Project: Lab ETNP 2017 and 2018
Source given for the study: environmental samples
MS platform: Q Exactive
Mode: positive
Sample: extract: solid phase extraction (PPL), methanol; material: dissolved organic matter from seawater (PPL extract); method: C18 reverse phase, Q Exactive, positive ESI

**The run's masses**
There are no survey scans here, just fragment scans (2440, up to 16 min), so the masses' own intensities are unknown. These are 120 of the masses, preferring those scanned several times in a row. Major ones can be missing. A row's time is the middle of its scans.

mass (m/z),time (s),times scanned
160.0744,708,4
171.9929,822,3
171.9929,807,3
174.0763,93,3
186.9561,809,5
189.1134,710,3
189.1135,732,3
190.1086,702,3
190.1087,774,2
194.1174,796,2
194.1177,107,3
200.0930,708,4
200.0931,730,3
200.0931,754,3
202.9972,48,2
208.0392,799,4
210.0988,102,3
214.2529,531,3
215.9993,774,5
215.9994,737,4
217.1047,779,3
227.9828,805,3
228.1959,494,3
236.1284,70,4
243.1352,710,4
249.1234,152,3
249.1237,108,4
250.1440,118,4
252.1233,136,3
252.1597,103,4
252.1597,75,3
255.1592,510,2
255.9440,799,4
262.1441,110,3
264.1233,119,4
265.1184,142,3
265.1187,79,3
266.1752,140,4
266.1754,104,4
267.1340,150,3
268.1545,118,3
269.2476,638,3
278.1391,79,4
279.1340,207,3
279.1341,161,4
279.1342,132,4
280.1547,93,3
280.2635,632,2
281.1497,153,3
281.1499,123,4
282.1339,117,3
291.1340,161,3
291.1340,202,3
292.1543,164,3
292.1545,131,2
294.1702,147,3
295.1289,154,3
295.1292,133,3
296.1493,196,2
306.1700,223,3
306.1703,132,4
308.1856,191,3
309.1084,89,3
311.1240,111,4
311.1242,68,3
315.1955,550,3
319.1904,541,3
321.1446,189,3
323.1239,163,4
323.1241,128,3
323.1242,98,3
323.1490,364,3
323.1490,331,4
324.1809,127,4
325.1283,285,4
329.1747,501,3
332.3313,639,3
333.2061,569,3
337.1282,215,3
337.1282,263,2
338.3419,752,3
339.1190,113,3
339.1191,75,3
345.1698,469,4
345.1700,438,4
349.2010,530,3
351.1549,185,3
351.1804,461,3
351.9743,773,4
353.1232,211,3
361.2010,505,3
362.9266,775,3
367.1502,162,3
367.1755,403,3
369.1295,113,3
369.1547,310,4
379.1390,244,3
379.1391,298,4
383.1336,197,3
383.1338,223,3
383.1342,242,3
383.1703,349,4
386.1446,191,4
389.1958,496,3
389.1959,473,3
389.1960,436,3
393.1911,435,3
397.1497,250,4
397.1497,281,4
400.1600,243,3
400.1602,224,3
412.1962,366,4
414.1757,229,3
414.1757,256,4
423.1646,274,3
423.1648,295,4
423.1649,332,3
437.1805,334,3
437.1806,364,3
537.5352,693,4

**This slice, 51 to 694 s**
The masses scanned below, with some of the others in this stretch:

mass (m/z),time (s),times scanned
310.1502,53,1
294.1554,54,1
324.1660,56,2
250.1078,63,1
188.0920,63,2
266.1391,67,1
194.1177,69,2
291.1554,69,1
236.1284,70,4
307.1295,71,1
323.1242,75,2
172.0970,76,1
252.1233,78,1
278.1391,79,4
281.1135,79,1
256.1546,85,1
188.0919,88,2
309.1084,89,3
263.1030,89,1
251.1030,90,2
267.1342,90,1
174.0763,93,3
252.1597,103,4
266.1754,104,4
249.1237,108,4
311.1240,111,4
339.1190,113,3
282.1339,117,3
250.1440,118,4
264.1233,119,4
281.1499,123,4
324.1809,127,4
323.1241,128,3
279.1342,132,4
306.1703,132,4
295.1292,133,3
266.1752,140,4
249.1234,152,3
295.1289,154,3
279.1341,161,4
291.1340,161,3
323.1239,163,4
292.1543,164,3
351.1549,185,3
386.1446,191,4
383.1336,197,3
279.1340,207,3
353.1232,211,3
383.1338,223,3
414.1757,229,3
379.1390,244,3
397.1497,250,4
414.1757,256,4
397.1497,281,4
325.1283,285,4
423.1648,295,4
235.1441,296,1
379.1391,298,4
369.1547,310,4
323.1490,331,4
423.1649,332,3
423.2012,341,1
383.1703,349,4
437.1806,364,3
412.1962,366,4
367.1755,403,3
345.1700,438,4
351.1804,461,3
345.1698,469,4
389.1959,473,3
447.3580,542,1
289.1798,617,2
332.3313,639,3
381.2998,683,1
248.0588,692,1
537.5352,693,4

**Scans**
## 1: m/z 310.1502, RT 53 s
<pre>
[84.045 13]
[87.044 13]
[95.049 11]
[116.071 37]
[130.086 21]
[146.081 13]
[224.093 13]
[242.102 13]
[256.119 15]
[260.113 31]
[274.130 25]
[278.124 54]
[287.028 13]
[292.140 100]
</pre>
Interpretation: C12H24NO8+; most likely C12H23NO8 as [M+H]+. No structure assigned.
Peak assignments:
292.140 C12H22NO7+ (H2O lost)
278.124 C11H20NO7+ (CH4O lost)
260.113 C11H18NO6+
242.102 C11H16NO5+
146.081 C6H12NO3+
130.086 C6H12NO2+
116.071 C5H10NO2+
95.049 C6H7O+
87.044 C4H7O2+
84.045 C4H6NO+

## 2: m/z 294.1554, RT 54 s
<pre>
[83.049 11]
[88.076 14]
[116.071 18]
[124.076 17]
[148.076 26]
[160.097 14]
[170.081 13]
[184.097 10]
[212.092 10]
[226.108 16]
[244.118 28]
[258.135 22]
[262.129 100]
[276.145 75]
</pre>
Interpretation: C12H24NO7+; most likely C12H23NO7 as [M+H]+. No structure assigned.
Peak assignments:
276.145 C12H22NO6+ (H2O lost)
262.129 C11H20NO6+ (CH4O lost)
244.118 C11H18NO5+
226.108 C11H16NO4+
212.092 C10H14NO4+
184.097 C9H14NO3+
160.097 C7H14NO3+
148.076 C9H10NO+
124.076 C7H10NO+
116.071 C5H10NO2+
88.076 C4H10NO+
83.049 C5H7O+

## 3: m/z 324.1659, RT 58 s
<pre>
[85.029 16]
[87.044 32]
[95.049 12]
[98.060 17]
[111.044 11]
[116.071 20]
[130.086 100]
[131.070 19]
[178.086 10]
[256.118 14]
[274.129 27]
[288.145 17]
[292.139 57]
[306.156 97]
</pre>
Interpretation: The ion is C13H26NO8+.
Peak assignments:
306.156 C13H24NO7+ (H2O lost)
292.139 C12H22NO7+ (CH4O lost)
274.129 C12H20NO6+
256.118 C12H18NO5+
178.086 C10H12NO2+
131.070 C6H11O3+
130.086 C6H12NO2+
116.071 C5H10NO2+
111.044 C6H7O2+
98.060 C5H8NO+
95.049 C6H7O+
87.044 C4H7O2+
85.029 C4H5O2+

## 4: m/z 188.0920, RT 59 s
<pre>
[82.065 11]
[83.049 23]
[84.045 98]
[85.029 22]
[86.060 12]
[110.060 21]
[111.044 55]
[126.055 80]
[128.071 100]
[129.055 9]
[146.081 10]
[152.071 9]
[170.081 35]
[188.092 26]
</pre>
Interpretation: The ion is C8H14NO4+.
Peak assignments:
188.092 precursor
170.081 C8H12NO3+ (H2O lost)
152.071 C8H10NO2+ (2 H2O lost)
146.081 C6H12NO3+ (C2H2O lost)
129.055 C6H9O3+ (C2H5NO lost)
128.071 C6H10NO2+ (C2H4O2 lost)
126.055 C6H8NO2+ (C2H6O2 lost)
111.044 C6H7O2+ (C2H7NO2 lost)
110.060 C6H8NO+ (C2H6O3 lost)
86.060 C4H8NO+
85.029 C4H5O2+
84.045 C4H6NO+
83.049 C5H7O+
82.065 C5H8N+

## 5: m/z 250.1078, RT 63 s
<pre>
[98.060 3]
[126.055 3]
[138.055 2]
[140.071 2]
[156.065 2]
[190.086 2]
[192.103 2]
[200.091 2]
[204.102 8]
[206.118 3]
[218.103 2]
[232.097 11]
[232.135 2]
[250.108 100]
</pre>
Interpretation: The ion is C13H16NO4+.
Peak assignments:
250.108 precursor
232.097 C13H14NO3+ (H2O lost)
206.118 C12H16NO2+ (CO2 lost)
204.102 C12H14NO2+ (CH2O2 lost)
200.091 C9H14NO4+ (C4H2 lost)
192.103 C11H14NO2+ (C2H2O2 lost)
190.086 C11H12NO2+ (C2H4O2 lost)
156.065 C7H10NO3+ (C6H6O lost)
140.071 C7H10NO2+
138.055 C7H8NO2+
126.055 C6H8NO2+
98.060 C5H8NO+

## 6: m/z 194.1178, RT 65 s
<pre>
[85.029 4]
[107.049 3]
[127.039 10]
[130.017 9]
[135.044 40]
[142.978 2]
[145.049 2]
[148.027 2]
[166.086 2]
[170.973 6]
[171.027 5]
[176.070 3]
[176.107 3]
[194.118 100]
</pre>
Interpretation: The ion is C11H16NO2+.
Peak assignments:
194.118 precursor
176.107 C11H14NO+ (H2O lost)
166.086 C9H12NO2+ (C2H4 lost)
135.044 C8H7O2+ (C3H9N lost)
107.049 C7H7O+ (C4H9NO lost)
85.029 C4H5O2+

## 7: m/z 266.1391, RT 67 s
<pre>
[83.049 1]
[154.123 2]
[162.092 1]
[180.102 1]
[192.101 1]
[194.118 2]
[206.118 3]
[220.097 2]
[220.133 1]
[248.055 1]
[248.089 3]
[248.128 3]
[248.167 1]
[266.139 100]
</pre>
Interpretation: The ion is C14H20NO4+.
Peak assignments:
266.139 precursor
248.128 C14H18NO3+ (H2O lost)
220.133 C13H18NO2+ (CH2O2 lost)
220.097 C12H14NO3+ (C2H6O lost)
206.118 C12H16NO2+ (C2H4O2 lost)
194.118 C11H16NO2+ (C3H4O2 lost)
192.101 C11H14NO2+ (C3H6O2 lost)
180.102 C10H14NO2+ (C4H6O2 lost)
162.092 C10H12NO+
154.123 C9H16NO+
83.049 C5H7O+

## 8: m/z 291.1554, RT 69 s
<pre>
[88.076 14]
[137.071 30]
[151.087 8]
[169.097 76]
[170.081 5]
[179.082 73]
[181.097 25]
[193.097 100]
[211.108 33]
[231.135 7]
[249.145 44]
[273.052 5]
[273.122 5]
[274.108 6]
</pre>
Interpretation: C12H23N2O6+; most likely C12H22N2O6 as [M+H]+. No structure assigned.
Peak assignments:
249.145 C10H21N2O5+ (C2H2O lost)
231.135 C10H19N2O4+ (C2H4O2 lost)
211.108 C10H15N2O3+
193.097 C10H13N2O2+
181.097 C9H13N2O2+
179.082 C9H11N2O2+
170.081 C8H12NO3+
169.097 C8H13N2O2+
151.087 C8H11N2O+
137.071 C7H9N2O+
88.076 C4H10NO+

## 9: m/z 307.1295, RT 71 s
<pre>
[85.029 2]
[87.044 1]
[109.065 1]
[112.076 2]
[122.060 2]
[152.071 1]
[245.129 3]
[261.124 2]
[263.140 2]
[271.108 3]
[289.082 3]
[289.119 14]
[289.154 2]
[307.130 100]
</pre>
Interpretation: The ion is C15H19N2O5+.
Peak assignments:
307.130 precursor
289.119 C15H17N2O4+ (H2O lost)
271.108 C15H15N2O3+ (2 H2O lost)
263.140 C14H19N2O3+ (CO2 lost)
261.124 C14H17N2O3+ (CH2O2 lost)
245.129 C14H17N2O2+ (CH2O3 lost)
152.071 C8H10NO2+
122.060 C7H8NO+
112.076 C6H10NO+
109.065 C7H9O+
87.044 C4H7O2+
85.029 C4H5O2+

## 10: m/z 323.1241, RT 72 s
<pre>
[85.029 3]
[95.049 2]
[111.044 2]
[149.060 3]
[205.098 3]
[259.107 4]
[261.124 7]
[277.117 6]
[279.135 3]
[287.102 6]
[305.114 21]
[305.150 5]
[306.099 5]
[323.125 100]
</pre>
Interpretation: The ion is C15H19N2O6+.
Peak assignments:
323.125 precursor
305.114 C15H17N2O5+ (H2O lost)
287.102 C15H15N2O4+ (2 H2O lost)
261.124 C14H17N2O3+ (CH2O3 lost)
259.107 C14H15N2O3+ (CH2O2 + H2O lost)
205.098 C11H13N2O2+
149.060 C9H9O2+
111.044 C6H7O2+
95.049 C6H7O+
85.029 C4H5O2+

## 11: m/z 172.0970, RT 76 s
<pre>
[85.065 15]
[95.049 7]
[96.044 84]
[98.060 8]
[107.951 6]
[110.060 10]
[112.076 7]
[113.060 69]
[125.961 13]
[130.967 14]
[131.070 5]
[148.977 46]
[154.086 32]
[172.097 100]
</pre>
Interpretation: Best ion formula, uncertain: C8H14NO3+.
Peak assignments:
172.097 precursor
154.086 C8H12NO2+ (H2O lost)
131.070 C6H11O3+ (C2H3N lost)
113.060 C6H9O2+ (C2H5NO lost)
112.076 C6H10NO+ (C2H4O2 lost)
110.060 C6H8NO+ (C2H6O2 lost)
98.060 C5H8NO+ (C3H6O2 lost)
96.044 C5H6NO+ (C3H8O2 lost)
95.049 C6H7O+ (C2H7NO2 lost)
85.065 C5H9O+ (C3H5NO2 lost)

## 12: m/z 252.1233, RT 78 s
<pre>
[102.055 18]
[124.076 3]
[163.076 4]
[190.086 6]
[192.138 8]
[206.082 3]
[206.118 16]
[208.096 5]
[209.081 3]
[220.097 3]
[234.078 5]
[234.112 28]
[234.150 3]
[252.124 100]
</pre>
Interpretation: C13H18NO4+; most likely C13H17NO4 as [M+H]+. No structure assigned.
Peak assignments:
252.124 precursor
234.112 C13H16NO3+ (H2O lost)
220.097 C12H14NO3+ (CH4O lost)
209.081 C11H13O4+ (C2H5N lost)
208.096 C11H14NO3+ (C2H4O lost)
206.118 C12H16NO2+ (CH2O2 lost)
206.082 C11H12NO3+ (C2H6O lost)
190.086 C11H12NO2+ (C2H6O2 lost)
163.076 C10H11O2+ (C3H7NO2 lost)
124.076 C7H10NO+
102.055 C4H8NO2+

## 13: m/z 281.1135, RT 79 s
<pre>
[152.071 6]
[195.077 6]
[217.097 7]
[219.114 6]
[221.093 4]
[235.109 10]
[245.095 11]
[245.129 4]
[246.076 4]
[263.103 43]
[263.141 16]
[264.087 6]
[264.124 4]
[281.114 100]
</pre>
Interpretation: The ion is C13H17N2O5+.
Peak assignments:
281.114 precursor
264.087 C13H14NO5+ (NH3 lost)
263.103 C13H15N2O4+ (H2O lost)
246.076 C13H12NO4+ (H2O + NH3 lost)
221.093 C11H13N2O3+ (C2H4O2 lost)
219.114 C12H15N2O2+ (CH2O3 lost)
217.097 C12H13N2O2+ (CH2O2 + H2O lost)
195.077 C9H11N2O3+ (C4H6O2 lost)
152.071 C8H10NO2+

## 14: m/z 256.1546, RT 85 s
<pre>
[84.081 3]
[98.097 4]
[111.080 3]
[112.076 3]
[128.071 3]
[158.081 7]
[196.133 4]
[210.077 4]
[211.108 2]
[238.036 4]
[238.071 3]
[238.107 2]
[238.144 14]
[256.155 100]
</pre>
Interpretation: Best ion formula, uncertain: C13H22NO4+.
Peak assignments:
256.155 precursor
238.144 C13H20NO3+ (H2O lost)
196.133 C11H18NO2+ (C2H4O2 lost)
158.081 C7H12NO3+ (C6H10O lost)
128.071 C6H10NO2+
112.076 C6H10NO+
111.080 C7H11O+
98.097 C6H12N+
84.081 C5H10N+

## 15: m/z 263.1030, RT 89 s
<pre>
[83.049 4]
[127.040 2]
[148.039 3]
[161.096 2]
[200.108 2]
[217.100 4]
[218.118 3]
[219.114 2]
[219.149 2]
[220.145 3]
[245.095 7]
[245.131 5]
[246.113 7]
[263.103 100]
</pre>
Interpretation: The ion is C13H15N2O4+. This scan alone may not settle the call.

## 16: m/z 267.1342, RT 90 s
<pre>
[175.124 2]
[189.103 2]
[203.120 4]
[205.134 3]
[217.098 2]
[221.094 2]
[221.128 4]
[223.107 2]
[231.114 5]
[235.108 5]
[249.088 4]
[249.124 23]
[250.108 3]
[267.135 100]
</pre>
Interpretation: The ion is C13H19N2O4+.
Peak assignments:
267.135 precursor
250.108 C13H16NO4+ (NH3 lost)
249.124 C13H17N2O3+ (H2O lost)
235.108 C12H15N2O3+ (CH4O lost)
231.114 C13H15N2O2+ (2 H2O lost)
223.107 C11H15N2O3+ (C2H4O lost)
221.128 C12H17N2O2+ (CH2O2 lost)
217.098 C12H13N2O2+
205.134 C12H17N2O+ (CH2O3 lost)
189.103 C11H13N2O+ (C2H6O3 lost)
175.124 C11H15N2+ (C2H4O4 lost)

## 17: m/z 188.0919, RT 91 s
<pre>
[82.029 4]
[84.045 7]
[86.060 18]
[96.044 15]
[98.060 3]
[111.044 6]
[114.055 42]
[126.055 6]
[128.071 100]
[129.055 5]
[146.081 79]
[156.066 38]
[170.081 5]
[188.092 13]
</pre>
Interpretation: The ion is C8H14NO4+. Likely class: Organooxygen compounds.
Peak assignments:
188.092 precursor
170.081 C8H12NO3+ (H2O lost)
156.066 C7H10NO3+ (CH4O lost)
146.081 C6H12NO3+ (C2H2O lost)
129.055 C6H9O3+ (C2H5NO lost)
128.071 C6H10NO2+ (C2H4O2 lost)
126.055 C6H8NO2+ (C2H6O2 lost)
114.055 C5H8NO2+ (C3H6O2 lost)
111.044 C6H7O2+ (C2H7NO2 lost)
96.044 C5H6NO+ (C3H8O3 lost)
86.060 C4H8NO+
84.045 C4H6NO+
82.029 C4H4NO+

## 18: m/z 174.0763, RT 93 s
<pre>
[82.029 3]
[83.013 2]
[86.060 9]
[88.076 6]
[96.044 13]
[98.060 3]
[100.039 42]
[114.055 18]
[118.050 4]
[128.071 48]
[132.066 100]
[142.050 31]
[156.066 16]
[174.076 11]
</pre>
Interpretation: The ion is C7H12NO4+. Likely class: Carboxylic acids and derivatives.
Peak assignments:
174.076 precursor
156.066 C7H10NO3+ (H2O lost)
142.050 C6H8NO3+ (CH4O lost)
132.066 C5H10NO3+ (C2H2O lost)
128.071 C6H10NO2+ (CH2O2 lost)
114.055 C5H8NO2+ (C2H4O2 lost)
100.039 C4H6NO2+ (C3H6O2 lost)
96.044 C5H6NO+ (C2H6O3 lost)
88.076 C4H10NO+ (C3H2O3 lost)
86.060 C4H8NO+ (C3H4O3 lost)

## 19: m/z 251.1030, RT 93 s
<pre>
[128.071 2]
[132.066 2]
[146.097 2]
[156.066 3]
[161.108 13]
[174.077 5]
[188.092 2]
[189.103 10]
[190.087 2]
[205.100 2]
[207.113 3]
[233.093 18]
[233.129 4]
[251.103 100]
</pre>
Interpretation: The ion is C12H15N2O4+.
Peak assignments:
251.103 precursor
233.093 C12H13N2O3+ (H2O lost)
207.113 C11H15N2O2+ (CO2 lost)
190.087 C11H12NO2+ (CH3NO2 lost)
189.103 C11H13N2O+ (CH2O3 lost)
174.077 C7H12NO4+ (C5H3N lost)
161.108 C10H13N2+ (C2H2O4 lost)
156.066 C7H10NO3+ (C5H5NO lost)
146.097 C10H12N+
132.066 C5H10NO3+
128.071 C6H10NO2+

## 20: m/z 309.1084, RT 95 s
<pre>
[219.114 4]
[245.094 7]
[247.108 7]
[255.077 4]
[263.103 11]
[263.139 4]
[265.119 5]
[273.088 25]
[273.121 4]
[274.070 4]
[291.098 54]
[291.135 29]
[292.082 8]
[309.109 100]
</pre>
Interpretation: The ion is C14H17N2O6+.
Peak assignments:
309.109 precursor
292.082 C14H14NO6+ (NH3 lost)
291.098 C14H15N2O5+ (H2O lost)
274.070 C14H12NO5+ (H2O + NH3 lost)
273.088 C14H13N2O4+ (2 H2O lost)
265.119 C13H17N2O4+ (CO2 lost)
263.103 C13H15N2O4+ (CH2O2 lost)
255.077 C14H11N2O3+ (3 H2O lost)
247.108 C13H15N2O3+ (CH2O3 lost)

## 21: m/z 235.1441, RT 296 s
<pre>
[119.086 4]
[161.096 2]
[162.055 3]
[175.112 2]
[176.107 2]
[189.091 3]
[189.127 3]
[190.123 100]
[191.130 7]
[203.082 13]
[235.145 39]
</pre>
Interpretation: C13H19N2O2+; most likely C13H18N2O2 as [M+H]+. No structure assigned.
Peak assignments:
235.145 precursor
190.123 C12H16NO+ (CH3NO lost)

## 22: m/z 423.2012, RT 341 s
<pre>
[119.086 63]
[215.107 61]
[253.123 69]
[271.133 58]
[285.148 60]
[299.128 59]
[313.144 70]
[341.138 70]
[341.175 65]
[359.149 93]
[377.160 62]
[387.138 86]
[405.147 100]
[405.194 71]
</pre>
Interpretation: The ion is C22H31O8+. Another ion of the same compound would help confirm this.
Peak assignments:
377.160 C20H25O7+ (C2H6O lost)
359.149 C20H23O6+
341.175 C21H25O4+
341.138 C20H21O5+
313.144 C19H21O4+
285.148 C18H21O3+
271.133 C17H19O3+
215.107 C14H15O2+
119.086 C9H11+

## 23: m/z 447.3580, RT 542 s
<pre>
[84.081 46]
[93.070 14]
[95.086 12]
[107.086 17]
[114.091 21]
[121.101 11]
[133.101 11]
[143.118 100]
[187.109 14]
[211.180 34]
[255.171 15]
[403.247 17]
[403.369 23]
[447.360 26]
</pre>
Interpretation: C27H47N2O3+; most likely C27H46N2O3 as [M+H]+. No structure assigned.
Peak assignments:
447.360 precursor
403.369 C26H47N2O+ (CO2 lost)
255.171 C13H23N2O3+
211.180 C12H23N2O+
143.118 C7H15N2O+
133.101 C10H13+
121.101 C9H13+
114.091 C6H12NO+
107.086 C8H11+
95.086 C7H11+
93.070 C7H9+
84.081 C5H10N+

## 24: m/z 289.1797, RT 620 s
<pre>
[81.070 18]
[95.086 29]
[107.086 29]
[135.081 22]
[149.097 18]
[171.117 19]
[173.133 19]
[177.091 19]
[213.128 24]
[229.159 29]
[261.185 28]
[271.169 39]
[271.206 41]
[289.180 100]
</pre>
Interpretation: The ion is C18H25O3+.
Possible structures for C18H24O3 [M+H]+ (probability):
26% CC(=O)C=CC=C(C)C=CC1=C(C)C(=O)C(O)CC1(C)C
74% not listed
Peak assignments:
289.180 precursor
271.169 C18H23O2+ (H2O lost)
261.185 C17H25O2+ (CO lost)
229.159 C16H21O+ (C2H4O2 lost)
213.128 C15H17O+ (C3H8O2 lost)
177.091 C11H13O2+
173.133 C13H17+
171.117 C13H15+
149.097 C10H13O+
135.081 C9H11O+
107.086 C8H11+
95.086 C7H11+
81.070 C6H9+

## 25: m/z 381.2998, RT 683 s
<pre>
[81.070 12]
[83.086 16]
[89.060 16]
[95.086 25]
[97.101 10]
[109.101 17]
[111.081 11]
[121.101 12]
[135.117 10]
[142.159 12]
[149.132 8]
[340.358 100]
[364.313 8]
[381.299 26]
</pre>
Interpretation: The ion is C23H41O4+.
Peak assignments:
381.299 precursor
149.132 C11H17+
135.117 C10H15+
121.101 C9H13+
111.081 C7H11O+
109.101 C8H13+
97.101 C7H13+
95.086 C7H11+
83.086 C6H11+
81.070 C6H9+

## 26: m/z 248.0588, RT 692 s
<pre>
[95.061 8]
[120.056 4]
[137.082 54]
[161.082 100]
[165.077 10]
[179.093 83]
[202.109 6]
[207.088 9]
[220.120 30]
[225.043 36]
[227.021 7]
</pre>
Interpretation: Fragments with one fitting formula: 161.082 C8H9N4+, 95.061 C5H7N2+. No formula scored well. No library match.

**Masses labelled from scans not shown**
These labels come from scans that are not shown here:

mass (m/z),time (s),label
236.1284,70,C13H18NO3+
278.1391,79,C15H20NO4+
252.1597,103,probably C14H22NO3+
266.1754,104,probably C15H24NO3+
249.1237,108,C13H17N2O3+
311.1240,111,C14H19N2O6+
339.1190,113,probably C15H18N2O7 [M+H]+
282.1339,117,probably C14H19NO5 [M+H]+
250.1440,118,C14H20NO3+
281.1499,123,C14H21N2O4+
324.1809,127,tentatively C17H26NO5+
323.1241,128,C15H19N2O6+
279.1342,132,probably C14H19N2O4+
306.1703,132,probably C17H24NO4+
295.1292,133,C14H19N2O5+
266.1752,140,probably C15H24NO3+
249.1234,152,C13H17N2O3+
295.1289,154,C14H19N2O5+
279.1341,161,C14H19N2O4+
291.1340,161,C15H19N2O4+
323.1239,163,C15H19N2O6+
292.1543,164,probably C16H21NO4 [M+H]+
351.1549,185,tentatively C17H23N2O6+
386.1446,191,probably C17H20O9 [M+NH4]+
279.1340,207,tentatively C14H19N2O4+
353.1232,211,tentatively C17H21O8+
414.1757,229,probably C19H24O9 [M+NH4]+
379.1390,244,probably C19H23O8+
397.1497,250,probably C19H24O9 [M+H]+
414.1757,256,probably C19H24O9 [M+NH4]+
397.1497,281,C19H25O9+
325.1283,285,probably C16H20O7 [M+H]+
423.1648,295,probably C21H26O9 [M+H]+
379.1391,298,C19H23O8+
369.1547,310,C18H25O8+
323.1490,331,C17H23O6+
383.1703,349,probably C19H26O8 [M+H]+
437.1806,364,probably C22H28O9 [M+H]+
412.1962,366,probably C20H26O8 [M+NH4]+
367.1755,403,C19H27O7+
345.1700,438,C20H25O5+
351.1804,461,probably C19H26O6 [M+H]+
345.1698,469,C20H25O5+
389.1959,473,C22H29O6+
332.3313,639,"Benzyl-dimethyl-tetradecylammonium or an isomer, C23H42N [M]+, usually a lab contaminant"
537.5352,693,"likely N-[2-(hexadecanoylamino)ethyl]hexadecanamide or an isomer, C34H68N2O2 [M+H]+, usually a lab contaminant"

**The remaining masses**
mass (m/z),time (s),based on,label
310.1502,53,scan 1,probably C12H23NO8 [M+H]+
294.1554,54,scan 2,probably C12H23NO7 [M+H]+
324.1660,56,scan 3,C13H26NO8+
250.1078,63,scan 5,C13H16NO4+
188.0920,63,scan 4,C8H14NO4+
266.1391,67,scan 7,C14H20NO4+
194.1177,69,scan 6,C11H16NO2+
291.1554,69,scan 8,probably C12H22N2O6 [M+H]+
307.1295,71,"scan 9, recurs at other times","C15H19N2O5+ (perhaps background, or a peak's tail)"
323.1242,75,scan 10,C15H19N2O6+
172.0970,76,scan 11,tentatively C8H14NO3+
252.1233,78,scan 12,probably C13H17NO4 [M+H]+
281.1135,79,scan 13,C13H17N2O5+
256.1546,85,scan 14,tentatively C13H22NO4+
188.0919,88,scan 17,C8H14NO4+
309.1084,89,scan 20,C14H17N2O6+
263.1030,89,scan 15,probably C13H15N2O4+
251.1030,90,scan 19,C12H15N2O4+
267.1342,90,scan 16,C13H19N2O4+
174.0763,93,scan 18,C7H12NO4+
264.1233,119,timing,probably [M+H-H2O]+ of the molecule that gives 282.1339 (C14H19NO5)
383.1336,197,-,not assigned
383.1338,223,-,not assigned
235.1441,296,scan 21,probably C13H18N2O2 [M+H]+
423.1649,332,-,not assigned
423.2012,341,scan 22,probably C22H31O8+
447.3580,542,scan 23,probably C27H46N2O3 [M+H]+
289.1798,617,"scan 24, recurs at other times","C18H25O3+ (perhaps background, or a peak's tail)"
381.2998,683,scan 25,C23H41O4+
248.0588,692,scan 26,not assigned

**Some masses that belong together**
- At 117 s, 2 masses probably come from one molecule, C14H19NO5: 282.1339 [M+H]+ and 264.1233 [M+H-H2O]+.